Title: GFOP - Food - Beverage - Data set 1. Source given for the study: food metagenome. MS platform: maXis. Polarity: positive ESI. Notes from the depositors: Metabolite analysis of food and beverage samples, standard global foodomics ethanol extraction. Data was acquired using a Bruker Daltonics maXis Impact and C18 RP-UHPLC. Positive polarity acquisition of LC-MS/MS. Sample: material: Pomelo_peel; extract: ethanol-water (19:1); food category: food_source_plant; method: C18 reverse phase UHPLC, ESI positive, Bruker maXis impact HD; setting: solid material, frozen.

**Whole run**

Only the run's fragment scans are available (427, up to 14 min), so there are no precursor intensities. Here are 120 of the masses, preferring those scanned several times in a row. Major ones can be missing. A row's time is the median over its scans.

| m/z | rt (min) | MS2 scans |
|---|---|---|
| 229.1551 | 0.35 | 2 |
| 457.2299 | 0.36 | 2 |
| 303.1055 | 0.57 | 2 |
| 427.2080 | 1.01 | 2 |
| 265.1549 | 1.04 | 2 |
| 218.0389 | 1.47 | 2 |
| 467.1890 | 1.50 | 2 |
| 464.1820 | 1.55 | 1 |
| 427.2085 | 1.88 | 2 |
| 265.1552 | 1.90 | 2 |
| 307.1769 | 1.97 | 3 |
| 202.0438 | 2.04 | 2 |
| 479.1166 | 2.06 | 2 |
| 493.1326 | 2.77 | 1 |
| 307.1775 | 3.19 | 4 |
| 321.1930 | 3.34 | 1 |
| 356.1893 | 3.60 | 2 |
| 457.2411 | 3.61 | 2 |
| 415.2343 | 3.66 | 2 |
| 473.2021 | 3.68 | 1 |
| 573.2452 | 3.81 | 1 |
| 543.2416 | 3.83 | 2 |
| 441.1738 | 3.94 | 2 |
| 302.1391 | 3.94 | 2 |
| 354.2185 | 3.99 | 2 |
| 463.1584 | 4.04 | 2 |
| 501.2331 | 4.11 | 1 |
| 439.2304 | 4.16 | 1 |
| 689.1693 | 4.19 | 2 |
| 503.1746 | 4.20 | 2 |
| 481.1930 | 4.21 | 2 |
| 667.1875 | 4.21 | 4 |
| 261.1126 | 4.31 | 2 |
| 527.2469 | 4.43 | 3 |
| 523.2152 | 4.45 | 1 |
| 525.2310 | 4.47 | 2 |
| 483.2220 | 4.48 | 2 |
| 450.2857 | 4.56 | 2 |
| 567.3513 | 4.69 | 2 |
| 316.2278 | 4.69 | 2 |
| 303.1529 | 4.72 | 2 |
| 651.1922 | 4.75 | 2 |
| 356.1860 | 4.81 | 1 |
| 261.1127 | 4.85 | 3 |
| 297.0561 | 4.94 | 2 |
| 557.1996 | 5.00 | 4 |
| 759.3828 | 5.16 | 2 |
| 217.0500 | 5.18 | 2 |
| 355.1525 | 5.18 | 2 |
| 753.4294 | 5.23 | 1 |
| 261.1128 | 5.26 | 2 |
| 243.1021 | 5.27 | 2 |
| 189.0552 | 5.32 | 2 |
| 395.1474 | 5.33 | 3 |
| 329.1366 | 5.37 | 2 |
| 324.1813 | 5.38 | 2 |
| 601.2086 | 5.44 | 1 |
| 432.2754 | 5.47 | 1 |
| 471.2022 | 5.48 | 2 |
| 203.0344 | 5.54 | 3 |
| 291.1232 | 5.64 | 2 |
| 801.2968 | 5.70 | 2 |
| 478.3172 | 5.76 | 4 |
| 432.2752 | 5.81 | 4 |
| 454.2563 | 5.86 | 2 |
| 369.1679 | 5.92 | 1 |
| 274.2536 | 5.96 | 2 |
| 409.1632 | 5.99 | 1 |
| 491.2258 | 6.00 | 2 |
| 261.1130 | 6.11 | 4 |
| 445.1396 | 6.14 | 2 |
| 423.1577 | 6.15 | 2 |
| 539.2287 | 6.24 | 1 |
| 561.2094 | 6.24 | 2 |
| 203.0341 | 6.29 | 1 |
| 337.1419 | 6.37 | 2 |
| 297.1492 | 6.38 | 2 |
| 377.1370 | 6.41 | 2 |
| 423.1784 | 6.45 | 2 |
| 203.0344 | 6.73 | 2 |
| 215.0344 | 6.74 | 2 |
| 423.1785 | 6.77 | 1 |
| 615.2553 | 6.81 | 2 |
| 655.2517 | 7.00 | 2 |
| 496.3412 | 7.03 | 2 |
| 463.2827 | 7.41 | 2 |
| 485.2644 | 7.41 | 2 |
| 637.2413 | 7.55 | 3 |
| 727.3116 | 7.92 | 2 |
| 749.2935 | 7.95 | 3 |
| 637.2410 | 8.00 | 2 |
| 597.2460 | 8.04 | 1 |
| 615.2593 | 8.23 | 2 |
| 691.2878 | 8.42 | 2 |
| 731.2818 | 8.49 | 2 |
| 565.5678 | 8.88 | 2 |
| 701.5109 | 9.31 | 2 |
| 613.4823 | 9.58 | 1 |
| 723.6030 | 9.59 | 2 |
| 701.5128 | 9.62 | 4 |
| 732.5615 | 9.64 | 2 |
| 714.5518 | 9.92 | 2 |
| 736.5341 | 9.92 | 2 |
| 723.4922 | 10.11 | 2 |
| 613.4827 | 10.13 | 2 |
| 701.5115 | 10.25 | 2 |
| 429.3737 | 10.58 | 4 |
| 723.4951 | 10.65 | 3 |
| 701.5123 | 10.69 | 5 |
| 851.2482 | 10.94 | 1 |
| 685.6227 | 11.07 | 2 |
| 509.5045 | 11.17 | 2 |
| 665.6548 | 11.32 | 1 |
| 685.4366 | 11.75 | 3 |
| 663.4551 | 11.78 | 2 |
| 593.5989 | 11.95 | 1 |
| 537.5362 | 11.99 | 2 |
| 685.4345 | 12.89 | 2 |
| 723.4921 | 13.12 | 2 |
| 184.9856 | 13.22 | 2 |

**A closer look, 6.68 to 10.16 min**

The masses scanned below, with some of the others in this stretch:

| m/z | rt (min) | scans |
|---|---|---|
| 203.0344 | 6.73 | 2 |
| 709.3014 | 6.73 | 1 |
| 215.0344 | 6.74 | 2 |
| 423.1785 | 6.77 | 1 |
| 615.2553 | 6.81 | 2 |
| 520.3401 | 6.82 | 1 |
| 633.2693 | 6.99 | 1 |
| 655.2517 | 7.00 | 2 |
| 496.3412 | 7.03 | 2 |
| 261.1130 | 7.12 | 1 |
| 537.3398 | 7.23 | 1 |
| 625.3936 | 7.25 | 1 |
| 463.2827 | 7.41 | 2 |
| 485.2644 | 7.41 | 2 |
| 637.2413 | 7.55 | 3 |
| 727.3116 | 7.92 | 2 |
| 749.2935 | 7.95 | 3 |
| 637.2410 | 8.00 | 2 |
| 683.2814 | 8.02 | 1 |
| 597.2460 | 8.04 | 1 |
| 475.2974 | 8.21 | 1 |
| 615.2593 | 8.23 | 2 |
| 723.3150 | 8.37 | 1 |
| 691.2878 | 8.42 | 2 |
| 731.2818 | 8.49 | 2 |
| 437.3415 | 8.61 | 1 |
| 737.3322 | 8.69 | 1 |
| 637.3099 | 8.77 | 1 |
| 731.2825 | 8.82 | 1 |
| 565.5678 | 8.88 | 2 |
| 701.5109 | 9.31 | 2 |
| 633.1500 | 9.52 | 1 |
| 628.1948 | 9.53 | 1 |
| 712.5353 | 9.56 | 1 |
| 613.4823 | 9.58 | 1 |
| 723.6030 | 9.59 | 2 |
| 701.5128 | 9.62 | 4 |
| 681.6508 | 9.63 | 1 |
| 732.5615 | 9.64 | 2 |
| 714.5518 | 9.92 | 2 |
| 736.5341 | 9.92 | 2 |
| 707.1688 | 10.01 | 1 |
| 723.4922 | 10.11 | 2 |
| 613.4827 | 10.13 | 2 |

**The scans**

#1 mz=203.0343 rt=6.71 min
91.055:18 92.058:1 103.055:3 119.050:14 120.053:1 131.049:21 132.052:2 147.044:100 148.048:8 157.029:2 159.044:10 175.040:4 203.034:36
The ion is C11H7O4+.
Assigned peaks: 119.050 C8H7O+ (loss of C3O3); 131.049 C9H7O+ (loss of C2O3); 147.044 C9H7O2+ (loss of C2O2); 159.044 C10H7O2+ (loss of CO2); 203.034 C11H7O4+ precursor

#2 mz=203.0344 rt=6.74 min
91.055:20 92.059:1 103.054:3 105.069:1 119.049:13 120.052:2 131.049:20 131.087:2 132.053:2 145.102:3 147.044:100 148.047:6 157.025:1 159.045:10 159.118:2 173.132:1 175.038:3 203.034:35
The ion is C11H7O4+. Class: Coumarins and derivatives.
Assigned peaks: 119.049 C8H7O+ (loss of C3O3); 131.049 C9H7O+ (loss of C2O3); 147.044 C9H7O2+ (loss of C2O2); 159.045 C10H7O2+ (loss of CO2); 203.034 C11H7O4+ precursor

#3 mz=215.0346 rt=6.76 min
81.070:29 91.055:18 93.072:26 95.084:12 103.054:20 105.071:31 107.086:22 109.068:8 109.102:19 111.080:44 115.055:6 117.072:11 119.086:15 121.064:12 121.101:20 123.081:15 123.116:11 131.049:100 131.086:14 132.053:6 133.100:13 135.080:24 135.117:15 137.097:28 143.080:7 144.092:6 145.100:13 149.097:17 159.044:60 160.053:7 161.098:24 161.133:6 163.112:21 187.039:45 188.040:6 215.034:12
Likely formula C12H6O4 ([M+H]+, ion C12H7O4+). Much of the strong signal is not assigned to this ion.

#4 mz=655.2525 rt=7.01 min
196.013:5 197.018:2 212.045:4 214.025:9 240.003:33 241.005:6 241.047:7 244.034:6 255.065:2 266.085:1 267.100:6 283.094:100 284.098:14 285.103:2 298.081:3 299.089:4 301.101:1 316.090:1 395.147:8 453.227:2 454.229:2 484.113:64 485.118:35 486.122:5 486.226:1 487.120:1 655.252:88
Likely formula C36H40O10 ([M+Na]+, ion C36H40NaO10+).
Assigned peaks: 267.100 C15H16NaO3+; 283.094 C15H16NaO4+; 299.089 C15H16NaO5+; 395.147 C21H24NaO6+; 484.113 C26H21NaO8+•; 655.252 C36H40NaO10+ precursor
Ranked candidates for C36H40O10 [M+Na]+: 0.15 COc1ccc2ccc(=O)oc2c1CC1OC2(C=Cc3c(cc4occc4c3OCC=C(C)CCC(O)C(C)(C)O)O2)OC1(C)C (in silico); 0.85 something else

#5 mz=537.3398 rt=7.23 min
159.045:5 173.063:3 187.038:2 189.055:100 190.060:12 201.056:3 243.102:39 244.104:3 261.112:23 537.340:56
Best ion formula, uncertain: C28H50NaO8+. Another ion of the same compound would help confirm this.
Assigned peaks: 159.045 C10H7O2+; 189.055 C11H9O3+; 243.102 C15H15O3+; 261.112 C15H17O4+; 537.340 C28H50NaO8+ precursor

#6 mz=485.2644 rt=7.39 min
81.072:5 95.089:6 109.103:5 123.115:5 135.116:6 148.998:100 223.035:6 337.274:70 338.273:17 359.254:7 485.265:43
Tentatively CCCCCC=CCC=CCCCCCCCC(=O)OCC(O)COP(=O)(O)OCC or a related isomer (C23H43O7P, [M+Na]+). Class: Glycerophospholipids.
Assigned peaks: 135.116 C10H15+; 148.998 C2H7NaO4P+; 223.035 C5H13NaO6P+; 337.274 C21H37O3+; 485.265 C23H43NaO7P+ precursor
Ranked candidates for C23H43O7P [M+Na]+: 0.35 CCCCCC=CCC=CCCCCCCCC(=O)OCC(O)COP(=O)(O)OCC; 0.07 CCCCCC=CCC=CCCCCCCCC(=O)OCC(O)COP(=O)(OC)OC (in silico); 0.58 something else

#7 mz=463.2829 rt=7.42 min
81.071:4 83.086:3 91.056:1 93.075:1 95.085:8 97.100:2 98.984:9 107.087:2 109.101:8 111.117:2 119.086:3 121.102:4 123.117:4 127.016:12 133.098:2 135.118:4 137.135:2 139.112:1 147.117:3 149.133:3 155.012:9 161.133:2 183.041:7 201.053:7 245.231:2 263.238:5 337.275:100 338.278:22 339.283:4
Elutes with scan 6, and the two masses fit one molecule, C23H43O7P, as [M+Na]+ there and [M+H]+ here. Tentatively CCCCCC=CCC=CCCCCCCCC(=O)OCC(O)COP(=O)(O)OCC or a related isomer (C23H43O7P, [M+H]+). Class: Glycerophospholipids.
Assigned peaks: 81.071 C6H9+; 95.085 C7H11+; 98.984 H4O4P+; 109.101 C8H13+; 121.102 C9H13+; 127.016 C2H8O4P+; 155.012 C3H8O5P+; 201.053 C5H14O6P+; 263.238 C18H31O+; 337.275 C21H37O3+
Ranked candidates for C23H43O7P [M+H]+: 0.41 CCCCCC=CCC=CCCCCCCCC(=O)OCC(O)COP(=O)(O)OCC; 0.05 CCCCCC=CCC=CCCCCCCCC(=O)OC(CO)COP(=O)(O)OCC (in silico); 0.54 something else

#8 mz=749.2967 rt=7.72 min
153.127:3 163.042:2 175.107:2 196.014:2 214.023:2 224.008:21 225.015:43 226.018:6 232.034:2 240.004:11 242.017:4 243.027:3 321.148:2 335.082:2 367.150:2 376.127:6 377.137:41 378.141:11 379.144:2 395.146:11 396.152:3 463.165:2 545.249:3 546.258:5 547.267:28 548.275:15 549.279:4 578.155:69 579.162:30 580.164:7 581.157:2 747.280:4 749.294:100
Tentatively CC(=CCOc1c2c(cc3occc13)OC1(C=C2)OC(CCC(C)=CCOc2c3ccoc3cc3oc(=O)ccc23)C(C)(C)O1)CCC(O)C(C)(C)O or a related isomer (C42H46O11, [M+Na]+). Class: Coumarins and derivatives.
Assigned peaks: 225.015 C11H6NaO4+; 377.137 C21H22NaO5+; 545.249 C40H33O2+; 547.267 C31H40NaO7+; 578.155 C32H27NaO9+•; 749.294 C42H46NaO11+ precursor
Ranked candidates for C42H46O11 [M+Na]+: 0.37 CC(=CCOc1c2c(cc3occc13)OC1(C=C2)OC(CCC(C)=CCOc2c3ccoc3cc3oc(=O)ccc23)C(C)(C)O1)CCC(O)C(C)(C)O; 0.19 Paradisin A, CC(=CCOc1c2ccoc2cc2oc(=O)ccc12)CCC(OC(C)(C)C(O)CCC(C)=CCOc1c2ccoc2cc2oc(=O)ccc12)C(C)(C)O; 0.04 CC(=CCOc1c2c(cc3ccoc13)OC1(C=C2)OC(CCC(C)=CCOc2c3ccoc3cc3oc(=O)ccc23)C(C)(C)O1)CCC(O)C(C)(C)O; 0.40 something else

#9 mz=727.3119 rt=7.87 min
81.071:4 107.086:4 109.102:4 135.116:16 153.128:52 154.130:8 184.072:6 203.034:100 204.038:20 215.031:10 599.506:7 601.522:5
Elutes with scan 8, and the two masses fit one molecule, C42H46O11, as [M+Na]+ there and [M+H]+ here. That would make the ion C42H47O11+.
Assigned peaks: 107.086 C8H11+; 135.116 C10H15+; 153.128 C10H17O+; 203.034 C11H7O4+
Ranked candidates for C42H46O11 [M+H]+: 0.50 Paradisin A, CC(=CCOc1c2ccoc2cc2oc(=O)ccc12)CCC(OC(C)(C)C(O)CCC(C)=CCOc1c2ccoc2cc2oc(=O)ccc12)C(C)(C)O; 0.24 CC(=CCOc1c2c(cc3occc13)OC1(C=C2)OC(CCC(C)=CCOc2c3ccoc3cc3oc(=O)ccc23)C(C)(C)O1)CCC(O)C(C)(C)O; 0.04 CC(=CCOc1c2c(cc3ccoc13)OC1(C=C2)OC(CCC(C)=CCOc2c3ccoc3cc3oc(=O)ccc23)C(C)(C)O1)CCC(O)C(C)(C)O; 0.22 something else

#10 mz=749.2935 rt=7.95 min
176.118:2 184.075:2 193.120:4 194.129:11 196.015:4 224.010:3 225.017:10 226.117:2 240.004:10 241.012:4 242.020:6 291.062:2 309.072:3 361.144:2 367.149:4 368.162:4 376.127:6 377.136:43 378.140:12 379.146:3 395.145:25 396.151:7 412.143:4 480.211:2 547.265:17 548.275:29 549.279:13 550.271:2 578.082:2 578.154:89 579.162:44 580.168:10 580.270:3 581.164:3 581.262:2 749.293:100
Tentatively CC(=CCOc1c2c(cc3occc13)OC1(C=C2)OC(CCC(C)=CCOc2c3ccoc3cc3oc(=O)ccc23)C(C)(C)O1)CCC(O)C(C)(C)O or a related isomer (C42H46O11, [M+Na]+). Class: Coumarins and derivatives.
Assigned peaks: 193.120 C10H18NaO2+; 225.017 C11H6NaO4+; 241.012 C11H6NaO5+; 367.149 C29H19+; 377.136 C21H22NaO5+; 395.145 C30H19O+; 547.265 C40H35O2+; 578.154 C32H27NaO9+•; 579.162 C32H28NaO9+; 749.293 C42H46NaO11+ precursor
Ranked candidates for C42H46O11 [M+Na]+: 0.37 CC(=CCOc1c2c(cc3occc13)OC1(C=C2)OC(CCC(C)=CCOc2c3ccoc3cc3oc(=O)ccc23)C(C)(C)O1)CCC(O)C(C)(C)O; 0.19 Paradisin A, CC(=CCOc1c2ccoc2cc2oc(=O)ccc12)CCC(OC(C)(C)C(O)CCC(C)=CCOc1c2ccoc2cc2oc(=O)ccc12)C(C)(C)O; 0.04 CC(=CCOc1c2c(cc3ccoc13)OC1(C=C2)OC(CCC(C)=CCOc2c3ccoc3cc3oc(=O)ccc23)C(C)(C)O1)CCC(O)C(C)(C)O; 0.40 something else

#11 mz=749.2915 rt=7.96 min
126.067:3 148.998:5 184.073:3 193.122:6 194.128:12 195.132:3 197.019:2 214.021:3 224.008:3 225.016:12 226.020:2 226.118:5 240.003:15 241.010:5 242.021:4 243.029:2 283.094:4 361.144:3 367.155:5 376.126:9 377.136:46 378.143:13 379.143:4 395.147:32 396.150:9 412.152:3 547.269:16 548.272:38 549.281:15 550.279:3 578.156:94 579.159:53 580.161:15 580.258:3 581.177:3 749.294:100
Tentatively CC(=CCOc1c2c(cc3occc13)OC1(C=C2)OC(CCC(C)=CCOc2c3ccoc3cc3oc(=O)ccc23)C(C)(C)O1)CCC(O)C(C)(C)O or a related isomer (C42H46O11, [M+Na]+). Class: Coumarins and derivatives.
Assigned peaks: 193.122 C12H17O2+; 225.016 C11H6NaO4+; 283.094 C15H16NaO4+; 367.155 C22H23O5+; 377.136 C21H22NaO5+; 378.143 C30H18+•; 395.147 C21H24NaO6+; 548.272 C40H36O2+•; 549.281 C40H37O2+; 578.156 C32H27NaO9+•; 749.294 C42H46NaO11+ precursor
Ranked candidates for C42H46O11 [M+Na]+: 0.37 CC(=CCOc1c2c(cc3occc13)OC1(C=C2)OC(CCC(C)=CCOc2c3ccoc3cc3oc(=O)ccc23)C(C)(C)O1)CCC(O)C(C)(C)O; 0.19 Paradisin A, CC(=CCOc1c2ccoc2cc2oc(=O)ccc12)CCC(OC(C)(C)C(O)CCC(C)=CCOc1c2ccoc2cc2oc(=O)ccc12)C(C)(C)O; 0.04 CC(=CCOc1c2c(cc3ccoc13)OC1(C=C2)OC(CCC(C)=CCOc2c3ccoc3cc3oc(=O)ccc23)C(C)(C)O1)CCC(O)C(C)(C)O; 0.40 something else

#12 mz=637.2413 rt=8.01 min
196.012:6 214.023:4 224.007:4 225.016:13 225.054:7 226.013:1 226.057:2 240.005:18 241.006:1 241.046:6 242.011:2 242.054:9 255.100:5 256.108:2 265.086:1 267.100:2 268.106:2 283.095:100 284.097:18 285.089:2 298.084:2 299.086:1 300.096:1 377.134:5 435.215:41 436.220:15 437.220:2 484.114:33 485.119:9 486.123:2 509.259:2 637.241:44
Best ion formula, uncertain: C36H38NaO9+. A better scan would help confirm this.
Assigned peaks: 225.016 C11H6NaO4+; 225.054 C12H10NaO3+; 255.100 C14H16NaO3+; 283.095 C15H16NaO4+; 435.215 C25H32NaO5+; 484.114 C26H21NaO8+•; 637.241 C36H38NaO9+ precursor

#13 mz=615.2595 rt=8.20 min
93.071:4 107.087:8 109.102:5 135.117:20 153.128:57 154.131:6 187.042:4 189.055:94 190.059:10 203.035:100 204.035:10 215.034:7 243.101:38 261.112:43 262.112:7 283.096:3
Best ion formula, uncertain: C36H39O9+. Another ion of the same compound would help confirm this.
Assigned peaks: 93.071 C7H9+; 107.087 C8H11+; 109.102 C8H13+; 135.117 C10H15+; 153.128 C10H17O+; 189.055 C11H9O3+; 203.035 C11H7O4+; 215.034 C12H7O4+; 243.101 C15H15O3+; 261.112 C15H17O4+

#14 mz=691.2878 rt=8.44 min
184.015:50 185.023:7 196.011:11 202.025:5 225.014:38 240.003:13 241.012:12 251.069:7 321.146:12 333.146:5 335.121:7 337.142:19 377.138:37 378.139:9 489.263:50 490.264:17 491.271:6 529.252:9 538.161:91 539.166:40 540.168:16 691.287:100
Tentatively CC(=CCOc1c2c(cc3occc13)OC1(C=C2)OC(CCC(C)=CCOc2ccc3ccc(=O)oc3c2)C(C)(C)O1)CCC1OC1(C)C or a related isomer (C40H44O9, [M+Na]+).
Assigned peaks: 241.012 C11H6NaO5+; 251.069 C14H12NaO3+; 321.146 C19H22NaO3+; 333.146 C20H22NaO3+; 337.142 C19H22NaO4+; 538.161 C30H27NaO8+•; 691.287 C40H44NaO9+ precursor
Ranked candidates for C40H44O9 [M+Na]+: 0.30 CC(=CCOc1c2c(cc3occc13)OC1(C=C2)OC(CCC(C)=CCOc2ccc3ccc(=O)oc3c2)C(C)(C)O1)CCC1OC1(C)C; 0.14 CC(=CCOc1ccc2c(c1)OC1(C=C2)OC(CCC(C)=CCOc2c3ccoc3cc3oc(=O)ccc23)C(C)(C)O1)CCC1OC1(C)C; 0.05 CC(=CCOc1coc2cc3c(cc12)C=CC1(O3)OC(CCC(C)=CCOc2ccc3ccc(=O)oc3c2)C(C)(C)O1)CCC1OC1(C)C; 0.05 CC(=CCOc1cccc2c1C=CC1(O2)OC(CCC(C)=CCOc2c3ccoc3cc3oc(=O)ccc23)C(C)(C)O1)CCC1OC1(C)C; 0.03 CC(=CCOC1=CC2(Oc3cc4occc4cc31)OC(CCC(C)=CCOc1ccc3ccc(=O)oc3c1)C(C)(C)O2)CCC1OC1(C)C; 0.43 something else

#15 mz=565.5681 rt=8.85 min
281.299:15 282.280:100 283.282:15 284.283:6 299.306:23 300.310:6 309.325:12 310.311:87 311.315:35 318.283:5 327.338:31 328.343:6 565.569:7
Tentatively N-[2-(hexadecanoylamino)ethyl]octadecanamide, CCCCCCCCCCCCCCCCCC(=O)NCCNC(=O)CCCCCCCCCCCCCCC or a related isomer (C36H72N2O2, [M+H]+). Class: Fatty Acyls.
Assigned peaks: 282.280 C18H36NO+; 299.306 C18H39N2O+; 310.311 C20H40NO+; 327.338 C20H43N2O+; 565.569 C36H73N2O2+ precursor
Ranked candidates for C36H72N2O2 [M+H]+: 0.43 N-[2-(hexadecanoylamino)ethyl]octadecanamide, CCCCCCCCCCCCCCCCCC(=O)NCCNC(=O)CCCCCCCCCCCCCCC; 0.57 something else

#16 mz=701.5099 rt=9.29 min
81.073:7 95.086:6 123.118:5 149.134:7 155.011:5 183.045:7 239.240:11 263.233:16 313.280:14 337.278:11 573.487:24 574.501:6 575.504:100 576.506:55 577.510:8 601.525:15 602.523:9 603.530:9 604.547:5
Tentatively 1-palmitoyl-2-linoleoyl-glycero-3-phosphoethanol, CCCCCC=CCC=CCCCCCCCC(=O)OC(COC(=O)CCCCCCCCCCCCCCC)COP(=O)(O)OCC or a related isomer (C39H73O8P, [M+H]+). Class: Glycerophospholipids.
Assigned peaks: 95.086 C7H11+; 155.011 C3H8O5P+; 183.045 C12H7O2+; 573.487 C37H65O4+; 575.504 C37H67O4+

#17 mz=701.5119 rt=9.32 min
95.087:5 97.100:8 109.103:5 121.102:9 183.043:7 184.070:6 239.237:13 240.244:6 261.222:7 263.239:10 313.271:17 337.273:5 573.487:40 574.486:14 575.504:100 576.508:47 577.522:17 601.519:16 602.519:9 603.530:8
Tentatively CCCCCC=CCC=CCCCCCCCC(=O)OCC(COP(=O)(O)OCC)OC(=O)CCCCCCCCCCCCCCC or a related isomer (C39H73O8P, [M+H]+). Class: Glycerophospholipids. A better scan would help confirm this.
Assigned peaks: 121.102 C9H13+; 239.237 C16H31O+; 261.222 C18H29O+; 573.487 C37H65O4+; 575.504 C37H67O4+; 577.522 C37H69O4+; 601.519 C39H69O4+

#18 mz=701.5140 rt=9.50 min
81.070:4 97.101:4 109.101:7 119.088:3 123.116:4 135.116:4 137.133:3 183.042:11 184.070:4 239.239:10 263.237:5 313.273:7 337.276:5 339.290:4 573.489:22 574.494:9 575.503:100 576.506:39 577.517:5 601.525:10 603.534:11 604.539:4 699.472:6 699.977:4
Tentatively 1-palmitoyl-2-linoleoyl-glycero-3-phosphoethanol, CCCCCC=CCC=CCCCCCCCC(=O)OC(COC(=O)CCCCCCCCCCCCCCC)COP(=O)(O)OCC or a related isomer (C39H73O8P, [M+H]+). Class: Glycerophospholipids.
Assigned peaks: 109.101 C8H13+; 135.116 C10H15+; 183.042 C5H12O5P+; 263.237 C18H31O+; 573.489 C37H65O4+; 575.503 C37H67O4+; 603.534 C39H71O4+ (loss of H3PO4)

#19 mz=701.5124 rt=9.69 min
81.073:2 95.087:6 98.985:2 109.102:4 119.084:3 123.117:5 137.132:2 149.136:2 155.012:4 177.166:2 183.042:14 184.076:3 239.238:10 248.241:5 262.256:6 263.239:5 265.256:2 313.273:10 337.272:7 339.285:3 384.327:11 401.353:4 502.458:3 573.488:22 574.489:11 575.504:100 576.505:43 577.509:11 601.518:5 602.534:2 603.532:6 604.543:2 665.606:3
Tentatively 1-palmitoyl-2-linoleoyl-glycero-3-phosphoethanol, CCCCCC=CCC=CCCCCCCCC(=O)OC(COC(=O)CCCCCCCCCCCCCCC)COP(=O)(O)OCC or a related isomer (C39H73O8P, [M+H]+). Class: Glycerophospholipids.
Assigned peaks: 123.117 C9H15+; 183.042 C5H12O5P+; 239.238 C16H31O+; 313.273 C19H37O3+; 573.488 C37H65O4+; 575.504 C37H67O4+; 601.518 C39H69O4+

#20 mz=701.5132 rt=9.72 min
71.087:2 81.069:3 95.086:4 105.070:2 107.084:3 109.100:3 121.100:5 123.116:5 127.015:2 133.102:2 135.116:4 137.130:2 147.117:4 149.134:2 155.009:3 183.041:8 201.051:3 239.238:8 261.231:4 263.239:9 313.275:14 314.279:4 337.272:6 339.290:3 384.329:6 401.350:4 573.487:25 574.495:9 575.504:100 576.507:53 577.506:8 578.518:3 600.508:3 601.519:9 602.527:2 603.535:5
Tentatively 1-palmitoyl-2-linoleoyl-glycero-3-phosphoethanol, CCCCCC=CCC=CCCCCCCCC(=O)OC(COC(=O)CCCCCCCCCCCCCCC)COP(=O)(O)OCC or a related isomer (C39H73O8P, [M+H]+). Class: Glycerophospholipids.
Assigned peaks: 123.116 C9H15+; 239.238 C16H31O+; 313.275 C19H37O3+; 573.487 C37H65O4+; 575.504 C37H67O4+; 601.519 C39H69O4+; 603.535 C39H71O4+ (loss of H3PO4)

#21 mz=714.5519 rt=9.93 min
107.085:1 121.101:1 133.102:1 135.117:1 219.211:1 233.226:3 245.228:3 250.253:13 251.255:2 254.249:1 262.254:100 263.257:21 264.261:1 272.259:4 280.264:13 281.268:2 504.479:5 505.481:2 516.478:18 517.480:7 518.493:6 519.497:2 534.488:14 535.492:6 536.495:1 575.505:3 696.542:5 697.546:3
A weak lead: HexCer 34:2;O3, C40H75NO9, [M+H]+.
Assigned peaks: 250.253 C17H32N+; 262.254 C18H32N+; 272.259 C16H34NO2+; 280.264 C18H34NO+; 504.479 C33H62NO2+; 516.478 C34H62NO2+; 518.493 C34H64NO2+; 534.488 C34H64NO3+; 696.542 C40H74NO8+ (loss of H2O)

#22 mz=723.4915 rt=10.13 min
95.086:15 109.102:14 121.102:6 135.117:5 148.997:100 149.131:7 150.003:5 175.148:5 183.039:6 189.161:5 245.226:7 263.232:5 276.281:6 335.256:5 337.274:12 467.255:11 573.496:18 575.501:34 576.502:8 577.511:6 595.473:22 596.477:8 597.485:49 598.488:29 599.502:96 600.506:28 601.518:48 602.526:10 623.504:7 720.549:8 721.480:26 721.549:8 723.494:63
Tentatively 1-palmitoyl-2-linoleoyl-glycero-3-phosphoethanol, CCCCCC=CCC=CCCCCCCCC(=O)OC(COC(=O)CCCCCCCCCCCCCCC)COP(=O)(O)OCC or a related isomer (C39H73O8P, [M+Na]+).
Assigned peaks: 95.086 C7H11+; 109.102 C8H13+; 135.117 C10H15+; 148.997 C2H7NaO4P+; 175.148 C13H19+; 335.256 C19H36NaO3+; 337.274 C21H37O3+; 467.255 C23H41NaO6P+; 575.501 C35H68NaO4+; 599.502 C37H68NaO4+; 601.518 C37H70NaO4+; 723.494 C39H73NaO8P+ precursor

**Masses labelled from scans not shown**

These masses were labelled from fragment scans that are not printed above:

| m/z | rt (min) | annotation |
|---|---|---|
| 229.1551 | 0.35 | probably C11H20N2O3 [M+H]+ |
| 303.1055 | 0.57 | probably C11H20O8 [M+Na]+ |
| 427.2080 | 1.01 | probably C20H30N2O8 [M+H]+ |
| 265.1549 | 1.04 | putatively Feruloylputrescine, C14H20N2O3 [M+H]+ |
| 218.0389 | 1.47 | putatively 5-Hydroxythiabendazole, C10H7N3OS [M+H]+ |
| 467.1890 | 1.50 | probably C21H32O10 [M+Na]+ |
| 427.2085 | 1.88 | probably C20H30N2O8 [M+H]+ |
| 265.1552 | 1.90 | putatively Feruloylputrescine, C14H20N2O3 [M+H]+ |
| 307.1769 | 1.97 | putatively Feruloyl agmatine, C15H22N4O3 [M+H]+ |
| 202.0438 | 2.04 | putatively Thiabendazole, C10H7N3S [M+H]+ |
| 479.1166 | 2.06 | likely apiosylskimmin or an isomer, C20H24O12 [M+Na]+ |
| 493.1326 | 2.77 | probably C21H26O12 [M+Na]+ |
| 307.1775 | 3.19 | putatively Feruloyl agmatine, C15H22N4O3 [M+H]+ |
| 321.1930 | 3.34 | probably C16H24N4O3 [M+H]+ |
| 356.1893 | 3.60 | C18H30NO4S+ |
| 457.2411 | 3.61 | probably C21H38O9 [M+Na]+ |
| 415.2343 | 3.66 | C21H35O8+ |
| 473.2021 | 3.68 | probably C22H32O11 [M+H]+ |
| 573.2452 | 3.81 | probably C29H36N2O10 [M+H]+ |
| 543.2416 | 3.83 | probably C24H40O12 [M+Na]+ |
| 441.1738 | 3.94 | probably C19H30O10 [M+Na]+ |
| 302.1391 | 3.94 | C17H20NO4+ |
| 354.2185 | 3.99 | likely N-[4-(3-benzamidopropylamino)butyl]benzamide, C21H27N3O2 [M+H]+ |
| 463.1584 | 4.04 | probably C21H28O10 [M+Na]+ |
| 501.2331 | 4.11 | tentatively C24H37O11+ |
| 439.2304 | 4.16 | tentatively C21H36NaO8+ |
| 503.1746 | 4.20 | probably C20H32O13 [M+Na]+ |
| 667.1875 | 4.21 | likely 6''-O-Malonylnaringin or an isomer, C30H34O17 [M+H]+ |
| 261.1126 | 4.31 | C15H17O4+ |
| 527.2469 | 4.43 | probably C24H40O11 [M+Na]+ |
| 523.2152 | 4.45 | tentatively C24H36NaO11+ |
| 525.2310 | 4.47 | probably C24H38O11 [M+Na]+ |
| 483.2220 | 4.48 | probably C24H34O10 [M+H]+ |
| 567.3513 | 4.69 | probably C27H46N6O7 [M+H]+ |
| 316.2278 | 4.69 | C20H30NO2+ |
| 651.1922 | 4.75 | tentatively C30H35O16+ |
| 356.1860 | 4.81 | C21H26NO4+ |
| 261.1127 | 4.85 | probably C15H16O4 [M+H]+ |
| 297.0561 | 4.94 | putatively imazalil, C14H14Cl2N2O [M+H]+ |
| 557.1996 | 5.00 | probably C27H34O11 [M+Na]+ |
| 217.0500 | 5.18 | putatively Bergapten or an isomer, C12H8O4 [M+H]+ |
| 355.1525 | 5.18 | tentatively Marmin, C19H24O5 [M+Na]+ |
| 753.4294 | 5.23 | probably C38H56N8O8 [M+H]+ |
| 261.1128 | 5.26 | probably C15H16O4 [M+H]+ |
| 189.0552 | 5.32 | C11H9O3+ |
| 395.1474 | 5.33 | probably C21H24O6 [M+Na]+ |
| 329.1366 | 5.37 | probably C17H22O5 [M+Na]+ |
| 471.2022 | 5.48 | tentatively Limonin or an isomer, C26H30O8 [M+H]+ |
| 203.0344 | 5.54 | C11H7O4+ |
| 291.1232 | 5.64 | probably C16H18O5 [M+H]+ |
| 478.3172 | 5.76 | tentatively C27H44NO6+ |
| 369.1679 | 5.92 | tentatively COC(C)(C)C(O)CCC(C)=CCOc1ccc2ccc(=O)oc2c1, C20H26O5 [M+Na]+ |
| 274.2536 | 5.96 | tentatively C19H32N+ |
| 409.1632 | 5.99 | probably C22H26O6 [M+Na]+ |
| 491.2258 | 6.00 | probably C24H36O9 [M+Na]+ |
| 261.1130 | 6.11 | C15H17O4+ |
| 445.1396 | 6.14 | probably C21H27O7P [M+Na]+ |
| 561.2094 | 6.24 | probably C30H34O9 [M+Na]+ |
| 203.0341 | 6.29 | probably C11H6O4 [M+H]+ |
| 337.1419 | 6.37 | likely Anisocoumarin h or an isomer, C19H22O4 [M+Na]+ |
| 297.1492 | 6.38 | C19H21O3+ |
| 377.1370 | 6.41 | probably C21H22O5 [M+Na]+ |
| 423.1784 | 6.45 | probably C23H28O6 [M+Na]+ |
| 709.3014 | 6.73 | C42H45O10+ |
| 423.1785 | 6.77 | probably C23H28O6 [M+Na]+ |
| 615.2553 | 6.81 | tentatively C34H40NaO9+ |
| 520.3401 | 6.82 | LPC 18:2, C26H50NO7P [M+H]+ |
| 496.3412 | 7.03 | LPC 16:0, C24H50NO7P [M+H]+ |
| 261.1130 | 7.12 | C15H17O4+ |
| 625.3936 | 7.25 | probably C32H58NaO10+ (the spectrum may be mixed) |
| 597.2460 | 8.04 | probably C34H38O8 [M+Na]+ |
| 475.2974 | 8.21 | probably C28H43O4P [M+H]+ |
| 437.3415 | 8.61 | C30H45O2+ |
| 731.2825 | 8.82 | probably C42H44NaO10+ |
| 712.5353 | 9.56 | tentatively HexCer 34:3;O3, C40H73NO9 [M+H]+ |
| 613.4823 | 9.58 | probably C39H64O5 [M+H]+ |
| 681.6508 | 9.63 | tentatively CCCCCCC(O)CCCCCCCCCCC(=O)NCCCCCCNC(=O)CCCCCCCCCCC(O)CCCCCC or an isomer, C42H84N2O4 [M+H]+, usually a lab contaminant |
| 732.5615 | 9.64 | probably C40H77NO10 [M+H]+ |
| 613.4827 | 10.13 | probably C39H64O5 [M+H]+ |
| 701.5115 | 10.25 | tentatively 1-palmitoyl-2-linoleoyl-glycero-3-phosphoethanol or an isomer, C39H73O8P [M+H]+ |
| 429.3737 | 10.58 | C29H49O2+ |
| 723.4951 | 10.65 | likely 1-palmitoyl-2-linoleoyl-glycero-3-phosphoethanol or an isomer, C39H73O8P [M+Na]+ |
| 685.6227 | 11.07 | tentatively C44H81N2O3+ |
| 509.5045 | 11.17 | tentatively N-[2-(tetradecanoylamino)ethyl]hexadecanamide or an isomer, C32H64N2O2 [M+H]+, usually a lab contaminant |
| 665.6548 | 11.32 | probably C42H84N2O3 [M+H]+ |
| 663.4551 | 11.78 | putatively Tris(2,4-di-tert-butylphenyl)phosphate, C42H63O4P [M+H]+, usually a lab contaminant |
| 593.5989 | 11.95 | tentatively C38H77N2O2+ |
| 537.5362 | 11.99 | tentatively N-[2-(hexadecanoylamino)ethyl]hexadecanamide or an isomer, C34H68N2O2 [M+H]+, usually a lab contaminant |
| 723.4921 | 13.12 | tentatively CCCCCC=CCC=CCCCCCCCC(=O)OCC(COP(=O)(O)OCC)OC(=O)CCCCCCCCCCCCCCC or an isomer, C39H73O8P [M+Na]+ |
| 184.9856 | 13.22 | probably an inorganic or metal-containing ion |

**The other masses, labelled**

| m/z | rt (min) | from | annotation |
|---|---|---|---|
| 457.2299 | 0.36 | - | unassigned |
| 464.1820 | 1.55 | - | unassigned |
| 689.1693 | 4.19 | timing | probably [M+Na]+ of the molecule that gives 667.1875 (likely 6''-O-Malonylnaringin or an isomer) |
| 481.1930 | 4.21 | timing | probably [M+H]+ of the molecule that gives 503.1746 (C20H32O13) |
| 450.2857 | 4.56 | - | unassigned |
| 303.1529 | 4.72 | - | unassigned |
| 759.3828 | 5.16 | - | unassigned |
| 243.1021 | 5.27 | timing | probably [M+H-H2O]+ of the molecule that gives 261.1128 (C15H16O4) |
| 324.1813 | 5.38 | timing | probably [M+NH4]+ of the molecule that gives 329.1366 (C17H22O5) |
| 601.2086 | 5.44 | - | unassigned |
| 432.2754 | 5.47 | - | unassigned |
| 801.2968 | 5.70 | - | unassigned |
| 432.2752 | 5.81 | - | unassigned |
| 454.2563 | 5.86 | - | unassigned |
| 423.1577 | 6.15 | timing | probably [M+H]+ of the molecule that gives 445.1396 (C21H27O7P) |
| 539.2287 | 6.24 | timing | probably [M+H]+ of the molecule that gives 561.2094 (C30H34O9) |
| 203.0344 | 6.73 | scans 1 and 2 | C11H7O4+ |
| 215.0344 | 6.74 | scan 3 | probably C12H6O4 [M+H]+ (the spectrum may be mixed) |
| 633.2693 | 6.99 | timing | probably [M+H]+ of the molecule that gives 655.2517 (C36H40O10) |
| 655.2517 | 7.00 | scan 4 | probably C36H40O10 [M+Na]+ |
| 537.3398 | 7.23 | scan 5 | tentatively C28H50NaO8+ |
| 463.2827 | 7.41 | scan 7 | tentatively CCCCCC=CCC=CCCCCCCCC(=O)OCC(O)COP(=O)(O)OCC or an isomer, C23H43O7P [M+H]+ |
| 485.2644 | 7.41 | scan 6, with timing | probably [M+Na]+ of the molecule that gives 463.2827 (tentatively CCCCCC=CCC=CCCCCCCCC(=O)OCC(O)COP(=O)(O)OCC or an isomer) |
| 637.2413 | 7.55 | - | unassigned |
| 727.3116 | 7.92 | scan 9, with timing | probably [M+H]+ of the molecule that gives 749.2935 (C42H46O11) |
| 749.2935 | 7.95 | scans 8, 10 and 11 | tentatively CC(=CCOc1c2c(cc3occc13)OC1(C=C2)OC(CCC(C)=CCOc2c3ccoc3cc3oc(=O)ccc23)C(C)(C)O1)CCC(O)C(C)(C)O or an isomer, C42H46O11 [M+Na]+ |
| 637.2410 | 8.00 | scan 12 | tentatively C36H38NaO9+ |
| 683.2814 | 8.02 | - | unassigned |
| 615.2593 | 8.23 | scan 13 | tentatively C36H39O9+ |
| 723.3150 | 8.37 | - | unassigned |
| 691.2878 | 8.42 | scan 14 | tentatively CC(=CCOc1c2c(cc3occc13)OC1(C=C2)OC(CCC(C)=CCOc2ccc3ccc(=O)oc3c2)C(C)(C)O1)CCC1OC1(C)C or an isomer, C40H44O9 [M+Na]+ |
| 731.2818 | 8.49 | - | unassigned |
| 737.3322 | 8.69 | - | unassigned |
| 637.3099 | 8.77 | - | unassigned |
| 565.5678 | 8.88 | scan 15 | tentatively N-[2-(hexadecanoylamino)ethyl]octadecanamide or an isomer, C36H72N2O2 [M+H]+, usually a lab contaminant |
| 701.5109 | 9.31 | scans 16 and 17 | tentatively 1-palmitoyl-2-linoleoyl-glycero-3-phosphoethanol or an isomer, C39H73O8P [M+H]+ |
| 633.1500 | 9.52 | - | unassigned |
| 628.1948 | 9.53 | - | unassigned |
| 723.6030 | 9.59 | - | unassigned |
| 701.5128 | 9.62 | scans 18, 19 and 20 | tentatively 1-palmitoyl-2-linoleoyl-glycero-3-phosphoethanol or an isomer, C39H73O8P [M+H]+ |
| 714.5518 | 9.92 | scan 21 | tentatively HexCer 34:2;O3, C40H75NO9 [M+H]+ |
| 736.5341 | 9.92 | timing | probably [M+Na]+ of the molecule that gives 714.5518 (tentatively HexCer 34:2;O3) |
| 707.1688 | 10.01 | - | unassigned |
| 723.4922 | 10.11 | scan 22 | tentatively 1-palmitoyl-2-linoleoyl-glycero-3-phosphoethanol or an isomer, C39H73O8P [M+Na]+ |
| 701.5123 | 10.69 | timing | probably [M+H]+ of the molecule that gives 723.4951 (C39H73O8P) |
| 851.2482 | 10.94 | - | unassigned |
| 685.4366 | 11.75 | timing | probably [M+Na]+ of the molecule that gives 663.4551 (putatively Tris(2,4-di-tert-butylphenyl)phosphate), usually a lab contaminant |
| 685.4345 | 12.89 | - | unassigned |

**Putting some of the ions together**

- At 4.20 min, 2 masses probably come from one molecule, C20H32O13: 503.1746 [M+Na]+ and 481.1930 [M+H]+.
- At 4.21 min, 2 masses probably come from one molecule, likely 6''-O-Malonylnaringin or an isomer (C30H34O17): 667.1875 [M+H]+ and 689.1693 [M+Na]+.
- At 5.26 min, 2 masses probably come from one molecule, C15H16O4: 261.1128 [M+H]+ and 243.1021 [M+H-H2O]+.
- At 5.37 min, 2 masses probably come from one molecule, C17H22O5: 329.1366 [M+Na]+ and 324.1813 [M+NH4]+.
- At 6.14 min, 2 masses probably come from one molecule, C21H27O7P: 445.1396 [M+Na]+ and 423.1577 [M+H]+.
- At 6.24 min, 2 masses probably come from one molecule, C30H34O9: 561.2094 [M+Na]+ and 539.2287 [M+H]+.
- At 7.00 min, 2 masses probably come from one molecule, C36H40O10: 655.2517 [M+Na]+ and 633.2693 [M+H]+.
- At 7.41 min, 2 masses probably come from one molecule, tentatively CCCCCC=CCC=CCCCCCCCC(=O)OCC(O)COP(=O)(O)OCC or an isomer (C23H43O7P): 463.2827 [M+H]+ and 485.2644 [M+Na]+.
- At 7.95 min, 2 masses probably come from one molecule, tentatively CC(=CCOc1c2c(cc3occc13)OC1(C=C2)OC(CCC(C)=CCOc2c3ccoc3cc3oc(=O)ccc23)C(C)(C)O1)CCC(O)C(C)(C)O or an isomer (C42H46O11): 749.2935 [M+Na]+ and 727.3116 [M+H]+.
- At 9.92 min, 2 masses probably come from one molecule, tentatively HexCer 34:2;O3 (C40H75NO9): 714.5518 [M+H]+ and 736.5341 [M+Na]+.
- At 10.65 min, 2 masses probably come from one molecule, likely 1-palmitoyl-2-linoleoyl-glycero-3-phosphoethanol or an isomer (C39H73O8P): 723.4951 [M+Na]+ and 701.5123 [M+H]+.
- At 11.78 min, 2 masses probably come from one molecule, putatively Tris(2,4-di-tert-butylphenyl)phosphate (C42H63O4P), usually a lab contaminant: 663.4551 [M+H]+ and 685.4366 [M+Na]+.